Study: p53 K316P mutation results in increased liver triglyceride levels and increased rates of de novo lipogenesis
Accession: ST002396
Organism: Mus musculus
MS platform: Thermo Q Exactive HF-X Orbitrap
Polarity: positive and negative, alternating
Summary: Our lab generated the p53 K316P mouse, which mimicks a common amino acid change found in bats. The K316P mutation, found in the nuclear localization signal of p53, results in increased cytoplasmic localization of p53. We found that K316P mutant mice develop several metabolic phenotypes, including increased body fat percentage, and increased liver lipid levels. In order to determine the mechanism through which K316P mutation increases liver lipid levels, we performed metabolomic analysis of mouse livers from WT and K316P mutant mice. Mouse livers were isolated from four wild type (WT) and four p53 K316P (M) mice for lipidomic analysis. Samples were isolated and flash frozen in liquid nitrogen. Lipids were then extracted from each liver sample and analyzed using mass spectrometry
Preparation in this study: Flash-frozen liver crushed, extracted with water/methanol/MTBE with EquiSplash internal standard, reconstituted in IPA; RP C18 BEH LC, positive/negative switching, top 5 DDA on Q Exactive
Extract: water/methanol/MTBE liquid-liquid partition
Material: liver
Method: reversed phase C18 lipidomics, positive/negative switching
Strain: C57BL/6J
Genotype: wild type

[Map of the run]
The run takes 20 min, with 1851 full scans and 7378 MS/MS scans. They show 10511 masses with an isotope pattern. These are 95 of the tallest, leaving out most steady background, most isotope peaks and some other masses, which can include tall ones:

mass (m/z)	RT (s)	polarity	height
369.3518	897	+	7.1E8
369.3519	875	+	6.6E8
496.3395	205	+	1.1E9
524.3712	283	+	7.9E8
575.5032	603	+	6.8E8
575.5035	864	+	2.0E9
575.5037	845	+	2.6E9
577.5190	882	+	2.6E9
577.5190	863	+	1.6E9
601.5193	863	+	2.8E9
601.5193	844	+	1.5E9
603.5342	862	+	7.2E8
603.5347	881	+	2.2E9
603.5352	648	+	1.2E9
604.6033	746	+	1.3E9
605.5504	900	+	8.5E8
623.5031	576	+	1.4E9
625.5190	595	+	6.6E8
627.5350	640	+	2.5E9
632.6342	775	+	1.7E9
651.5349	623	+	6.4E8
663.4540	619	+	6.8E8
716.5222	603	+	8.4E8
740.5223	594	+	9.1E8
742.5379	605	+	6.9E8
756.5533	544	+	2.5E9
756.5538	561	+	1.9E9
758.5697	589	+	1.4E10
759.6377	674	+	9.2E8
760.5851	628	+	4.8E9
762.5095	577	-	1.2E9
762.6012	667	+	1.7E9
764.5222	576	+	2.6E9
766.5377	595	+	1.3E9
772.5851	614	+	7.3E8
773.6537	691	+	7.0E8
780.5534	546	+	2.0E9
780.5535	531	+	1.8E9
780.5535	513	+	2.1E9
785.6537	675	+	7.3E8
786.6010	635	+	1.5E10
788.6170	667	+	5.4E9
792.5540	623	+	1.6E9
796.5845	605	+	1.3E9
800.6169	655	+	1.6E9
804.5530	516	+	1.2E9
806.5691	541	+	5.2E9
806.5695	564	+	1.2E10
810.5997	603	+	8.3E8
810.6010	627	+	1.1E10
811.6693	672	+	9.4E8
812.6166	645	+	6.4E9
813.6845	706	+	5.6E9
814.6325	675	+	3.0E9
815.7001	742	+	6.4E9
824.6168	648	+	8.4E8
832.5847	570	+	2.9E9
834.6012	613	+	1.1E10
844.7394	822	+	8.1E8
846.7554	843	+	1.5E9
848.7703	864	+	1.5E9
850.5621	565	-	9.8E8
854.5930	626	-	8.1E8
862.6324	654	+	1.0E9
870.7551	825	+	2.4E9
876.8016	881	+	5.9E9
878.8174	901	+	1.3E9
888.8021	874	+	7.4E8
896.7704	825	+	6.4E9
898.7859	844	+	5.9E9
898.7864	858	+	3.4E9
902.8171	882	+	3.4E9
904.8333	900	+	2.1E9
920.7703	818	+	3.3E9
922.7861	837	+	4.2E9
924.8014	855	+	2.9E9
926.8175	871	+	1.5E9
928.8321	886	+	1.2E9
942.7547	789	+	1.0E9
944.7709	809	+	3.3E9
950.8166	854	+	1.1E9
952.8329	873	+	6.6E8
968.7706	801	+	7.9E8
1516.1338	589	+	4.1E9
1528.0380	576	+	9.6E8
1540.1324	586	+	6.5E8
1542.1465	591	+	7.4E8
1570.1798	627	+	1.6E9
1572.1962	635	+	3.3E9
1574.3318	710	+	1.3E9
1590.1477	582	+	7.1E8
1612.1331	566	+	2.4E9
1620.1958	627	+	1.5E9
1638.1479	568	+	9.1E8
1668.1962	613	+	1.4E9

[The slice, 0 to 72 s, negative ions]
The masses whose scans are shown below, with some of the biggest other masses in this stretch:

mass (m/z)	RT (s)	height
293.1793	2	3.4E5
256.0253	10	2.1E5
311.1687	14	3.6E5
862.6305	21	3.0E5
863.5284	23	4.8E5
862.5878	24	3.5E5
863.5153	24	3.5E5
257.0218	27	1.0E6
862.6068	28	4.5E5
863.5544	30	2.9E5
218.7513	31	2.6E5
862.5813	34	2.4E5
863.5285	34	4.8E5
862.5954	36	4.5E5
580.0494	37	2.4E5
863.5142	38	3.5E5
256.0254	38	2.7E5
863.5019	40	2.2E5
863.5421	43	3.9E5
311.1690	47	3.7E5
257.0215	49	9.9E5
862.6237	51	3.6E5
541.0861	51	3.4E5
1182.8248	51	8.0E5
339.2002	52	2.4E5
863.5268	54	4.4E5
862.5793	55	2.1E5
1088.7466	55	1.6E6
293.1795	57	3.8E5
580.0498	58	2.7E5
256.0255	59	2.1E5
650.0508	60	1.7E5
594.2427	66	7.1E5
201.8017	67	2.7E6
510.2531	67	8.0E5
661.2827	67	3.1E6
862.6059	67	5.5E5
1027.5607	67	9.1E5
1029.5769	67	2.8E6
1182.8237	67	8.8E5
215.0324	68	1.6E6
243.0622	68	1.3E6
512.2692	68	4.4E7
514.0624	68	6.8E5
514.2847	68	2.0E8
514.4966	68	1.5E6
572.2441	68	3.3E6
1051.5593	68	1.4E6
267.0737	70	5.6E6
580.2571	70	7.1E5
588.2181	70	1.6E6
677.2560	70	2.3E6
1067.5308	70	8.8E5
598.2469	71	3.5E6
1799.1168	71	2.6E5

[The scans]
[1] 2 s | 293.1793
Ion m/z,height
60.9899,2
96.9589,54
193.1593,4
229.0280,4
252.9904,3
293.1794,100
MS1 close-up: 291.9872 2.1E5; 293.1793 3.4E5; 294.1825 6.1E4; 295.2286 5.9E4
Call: C14H29O4S-; most likely C14H30O4S as [M-H]-. No structure assigned.

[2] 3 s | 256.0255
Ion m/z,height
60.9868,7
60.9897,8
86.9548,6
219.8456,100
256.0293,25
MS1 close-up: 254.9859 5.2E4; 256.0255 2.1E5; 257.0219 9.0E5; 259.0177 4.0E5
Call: Likely inorganic or metal-containing ion. Estimated probability 0.65.

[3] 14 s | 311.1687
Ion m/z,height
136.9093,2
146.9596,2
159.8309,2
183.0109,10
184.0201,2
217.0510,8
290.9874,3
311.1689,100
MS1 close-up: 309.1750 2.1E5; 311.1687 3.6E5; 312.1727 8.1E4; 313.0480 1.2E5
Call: Ion formula probably C17H27O3S-. This scan alone may not settle the call.

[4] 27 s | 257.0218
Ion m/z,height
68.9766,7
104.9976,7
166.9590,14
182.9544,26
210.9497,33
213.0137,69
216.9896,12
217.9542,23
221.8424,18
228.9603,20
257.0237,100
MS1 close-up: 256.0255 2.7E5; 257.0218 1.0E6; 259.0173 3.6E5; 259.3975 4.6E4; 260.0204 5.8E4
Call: Reads as nickel adduct ion (NiC6H16N2O3Cl-). Estimated probability 0.73.

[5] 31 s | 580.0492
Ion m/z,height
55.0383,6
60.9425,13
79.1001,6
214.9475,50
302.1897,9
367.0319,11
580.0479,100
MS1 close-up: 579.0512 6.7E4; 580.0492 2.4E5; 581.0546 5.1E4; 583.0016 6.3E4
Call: Likely inorganic or metal-containing ion. This scan alone may not settle the call. Estimated probability 0.78.

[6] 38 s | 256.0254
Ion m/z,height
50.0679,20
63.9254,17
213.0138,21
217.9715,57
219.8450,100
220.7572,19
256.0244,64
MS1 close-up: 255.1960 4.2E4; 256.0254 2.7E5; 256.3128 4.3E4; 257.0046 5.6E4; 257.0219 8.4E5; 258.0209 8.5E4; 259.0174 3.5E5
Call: Likely inorganic or metal-containing ion. Estimated probability 0.80.

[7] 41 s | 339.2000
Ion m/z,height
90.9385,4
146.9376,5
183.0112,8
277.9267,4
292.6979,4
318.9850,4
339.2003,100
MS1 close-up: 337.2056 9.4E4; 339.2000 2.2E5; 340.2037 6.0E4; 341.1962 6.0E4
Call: Ion formula probably C19H31O3S-. This scan alone may not settle the call.

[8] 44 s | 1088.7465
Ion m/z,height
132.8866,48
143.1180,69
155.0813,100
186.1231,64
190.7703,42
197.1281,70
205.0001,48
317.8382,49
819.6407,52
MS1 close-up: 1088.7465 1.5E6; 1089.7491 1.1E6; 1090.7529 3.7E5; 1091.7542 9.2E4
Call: Ion formula probably C55H98N11O11-. Estimated probability 0.59.
Structure candidates for C55H99N11O11 [M-H]-, most likely first:
CCC1NC(=O)CN(C)C(=O)C(C(C)C)N(C)C(=O)C(CC(C)C)N(C)C(=O)C(CC(C)C)N(C)C(=O)C(C)NC(=O)C(C)NC(=O)C(CC(C)C)N(C)C(=O)C(C(C)C)NC(=O)C(CC(C)C)N(C)C(=O)CN(C)C1=O 26%
not listed 74%
Assigned peaks:
m/z 205.0001 C6H5O8-

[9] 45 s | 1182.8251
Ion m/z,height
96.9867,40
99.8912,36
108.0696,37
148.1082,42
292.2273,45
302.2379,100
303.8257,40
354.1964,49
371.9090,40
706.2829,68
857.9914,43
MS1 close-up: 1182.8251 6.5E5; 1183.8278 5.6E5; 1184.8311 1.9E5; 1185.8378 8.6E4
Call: Ion formula probably C62H108N11O11-. Another ion of the same compound would help confirm this. Estimated probability 0.78.
Assigned peaks:
m/z 108.0696 C6H8N2-•
m/z 292.2273 C14H26N7-
m/z 302.2379 C19H30N2O-•

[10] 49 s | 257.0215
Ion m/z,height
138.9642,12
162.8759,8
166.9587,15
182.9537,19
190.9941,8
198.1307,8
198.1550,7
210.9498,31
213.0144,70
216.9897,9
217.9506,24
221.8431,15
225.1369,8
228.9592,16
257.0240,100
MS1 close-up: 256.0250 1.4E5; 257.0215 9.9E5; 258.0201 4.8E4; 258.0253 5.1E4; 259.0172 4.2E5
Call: Reads as nickel adduct ion (NiC6H16N2O3Cl-). Estimated probability 0.73.

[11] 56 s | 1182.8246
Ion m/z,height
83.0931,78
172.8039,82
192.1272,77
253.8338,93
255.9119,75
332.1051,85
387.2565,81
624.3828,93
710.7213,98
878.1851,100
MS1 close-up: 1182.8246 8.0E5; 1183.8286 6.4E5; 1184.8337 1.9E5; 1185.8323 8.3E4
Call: Ion formula probably C62H108N11O11-. Another ion of the same compound would help confirm this. Much of the strong signal is not assigned to this ion.

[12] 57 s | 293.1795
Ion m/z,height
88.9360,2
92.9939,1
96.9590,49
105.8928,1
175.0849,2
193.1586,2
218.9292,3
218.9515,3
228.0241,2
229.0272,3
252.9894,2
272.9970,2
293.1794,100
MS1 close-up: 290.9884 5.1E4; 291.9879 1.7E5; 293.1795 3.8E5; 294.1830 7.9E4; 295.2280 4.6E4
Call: C14H29O4S-; most likely C14H30O4S as [M-H]-. No structure assigned.

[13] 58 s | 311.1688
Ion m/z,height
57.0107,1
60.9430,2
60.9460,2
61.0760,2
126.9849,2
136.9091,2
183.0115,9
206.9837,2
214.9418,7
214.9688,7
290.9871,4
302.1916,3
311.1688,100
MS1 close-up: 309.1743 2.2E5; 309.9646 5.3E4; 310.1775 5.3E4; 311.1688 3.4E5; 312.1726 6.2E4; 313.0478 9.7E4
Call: Ion formula C17H27O3S-; adduct and structure open. This scan alone may not settle the call.

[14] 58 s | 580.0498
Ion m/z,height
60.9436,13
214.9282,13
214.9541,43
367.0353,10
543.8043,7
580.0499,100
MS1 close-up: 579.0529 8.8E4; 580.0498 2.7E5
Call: Likely inorganic or metal-containing ion. This scan alone may not settle the call. Estimated probability 0.78.

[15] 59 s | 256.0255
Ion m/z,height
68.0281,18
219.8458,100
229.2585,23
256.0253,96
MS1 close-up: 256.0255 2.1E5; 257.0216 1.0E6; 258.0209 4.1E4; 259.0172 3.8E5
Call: Likely inorganic or metal-containing ion. This scan alone may not settle the call. Estimated probability 0.78.

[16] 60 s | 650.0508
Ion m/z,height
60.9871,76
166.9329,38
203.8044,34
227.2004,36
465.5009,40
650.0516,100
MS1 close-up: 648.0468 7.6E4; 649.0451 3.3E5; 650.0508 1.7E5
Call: Likely inorganic or metal-containing ion. Estimated probability 0.65.

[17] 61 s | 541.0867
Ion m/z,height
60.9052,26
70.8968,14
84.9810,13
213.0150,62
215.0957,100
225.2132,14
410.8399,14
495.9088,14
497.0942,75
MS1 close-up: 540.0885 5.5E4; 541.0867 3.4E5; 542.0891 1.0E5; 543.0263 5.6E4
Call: Tentative formulas, best first: C30H16F3N2O3S- 0.23. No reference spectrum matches.

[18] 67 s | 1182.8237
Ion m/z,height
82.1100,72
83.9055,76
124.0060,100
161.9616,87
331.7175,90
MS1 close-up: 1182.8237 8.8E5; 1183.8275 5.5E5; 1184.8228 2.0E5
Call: Ion formula probably C62H108N11O11-. Another ion of the same compound would help confirm this. Much of the strong signal is not assigned to this ion.

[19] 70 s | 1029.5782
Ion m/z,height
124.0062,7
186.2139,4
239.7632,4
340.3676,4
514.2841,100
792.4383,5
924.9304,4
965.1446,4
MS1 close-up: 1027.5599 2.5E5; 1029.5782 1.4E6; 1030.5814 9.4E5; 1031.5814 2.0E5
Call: Ion formula probably C52H89N2O14S2-. Another ion of the same compound would help confirm this. Estimated probability 0.79.
Assigned peaks:
m/z 792.4383 C42H66NO11S-

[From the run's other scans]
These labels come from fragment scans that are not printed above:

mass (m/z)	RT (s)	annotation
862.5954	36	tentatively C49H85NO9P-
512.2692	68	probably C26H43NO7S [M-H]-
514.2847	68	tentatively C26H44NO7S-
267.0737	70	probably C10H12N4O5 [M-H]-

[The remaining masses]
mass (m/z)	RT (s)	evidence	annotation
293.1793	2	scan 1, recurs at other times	probably C14H30O4S [M-H]- (perhaps background, or a peak's tail)
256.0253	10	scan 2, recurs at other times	probably an inorganic or metal-containing ion (perhaps background, or a peak's tail)
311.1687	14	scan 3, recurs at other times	tentatively C17H27O3S- (perhaps background, or a peak's tail)
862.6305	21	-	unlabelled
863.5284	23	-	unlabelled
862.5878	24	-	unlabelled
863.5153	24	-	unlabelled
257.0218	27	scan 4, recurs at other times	probably a nickel adduct ion (perhaps background, or a peak's tail)
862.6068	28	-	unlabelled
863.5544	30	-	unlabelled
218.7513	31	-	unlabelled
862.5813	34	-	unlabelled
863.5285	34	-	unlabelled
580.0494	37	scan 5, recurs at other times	probably an inorganic or metal-containing ion (perhaps background, or a peak's tail)
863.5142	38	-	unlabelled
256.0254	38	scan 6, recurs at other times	probably an inorganic or metal-containing ion (perhaps background, or a peak's tail)
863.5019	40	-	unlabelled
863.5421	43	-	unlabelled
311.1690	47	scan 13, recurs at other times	probably C17H27O3S- (perhaps background, or a peak's tail)
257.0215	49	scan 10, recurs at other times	probably a nickel adduct ion (perhaps background, or a peak's tail)
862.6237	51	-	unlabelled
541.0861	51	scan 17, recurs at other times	unlabelled (perhaps background, or a peak's tail)
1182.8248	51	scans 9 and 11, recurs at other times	tentatively C62H108N11O11- (perhaps background, or a peak's tail)
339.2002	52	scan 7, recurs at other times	tentatively C19H31O3S- (perhaps background, or a peak's tail)
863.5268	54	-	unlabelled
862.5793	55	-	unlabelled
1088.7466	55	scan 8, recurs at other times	tentatively C55H98N11O11- (perhaps background, or a peak's tail)
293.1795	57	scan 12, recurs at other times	probably C14H30O4S [M-H]- (perhaps background, or a peak's tail)
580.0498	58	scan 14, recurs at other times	probably an inorganic or metal-containing ion (perhaps background, or a peak's tail)
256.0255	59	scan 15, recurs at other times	probably an inorganic or metal-containing ion (perhaps background, or a peak's tail)
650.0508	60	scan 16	probably an inorganic or metal-containing ion
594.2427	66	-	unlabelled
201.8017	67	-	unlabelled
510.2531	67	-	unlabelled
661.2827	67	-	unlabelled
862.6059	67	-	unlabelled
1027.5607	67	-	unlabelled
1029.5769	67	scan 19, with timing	probably [2M-H]- of the molecule that gives 514.2847 (tentatively C26H45NO7S)
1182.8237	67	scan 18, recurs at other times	tentatively C62H108N11O11- (the spectrum may be mixed) (perhaps background, or a peak's tail)
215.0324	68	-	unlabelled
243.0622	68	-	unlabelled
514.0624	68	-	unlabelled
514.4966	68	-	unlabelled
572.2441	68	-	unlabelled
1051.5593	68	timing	probably [2M+Na-2H]- of the molecule that gives 514.2847 (tentatively C26H45NO7S)
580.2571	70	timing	probably [M-H+HCOONa]- of the molecule that gives 512.2692 (C26H43NO7S)
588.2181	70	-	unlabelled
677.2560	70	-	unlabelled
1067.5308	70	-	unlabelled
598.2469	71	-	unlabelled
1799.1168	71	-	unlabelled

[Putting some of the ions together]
- At 68 s, 2 masses probably come from one molecule, C26H43NO7S: 512.2692 [M-H]- and 580.2571 [M-H+HCOONa]-.
- At 68 s, 3 masses probably come from one molecule, C26H45NO7S: 514.2847 [M-H]-, 1029.5769 [2M-H]- and 1051.5593 [2M+Na-2H]-.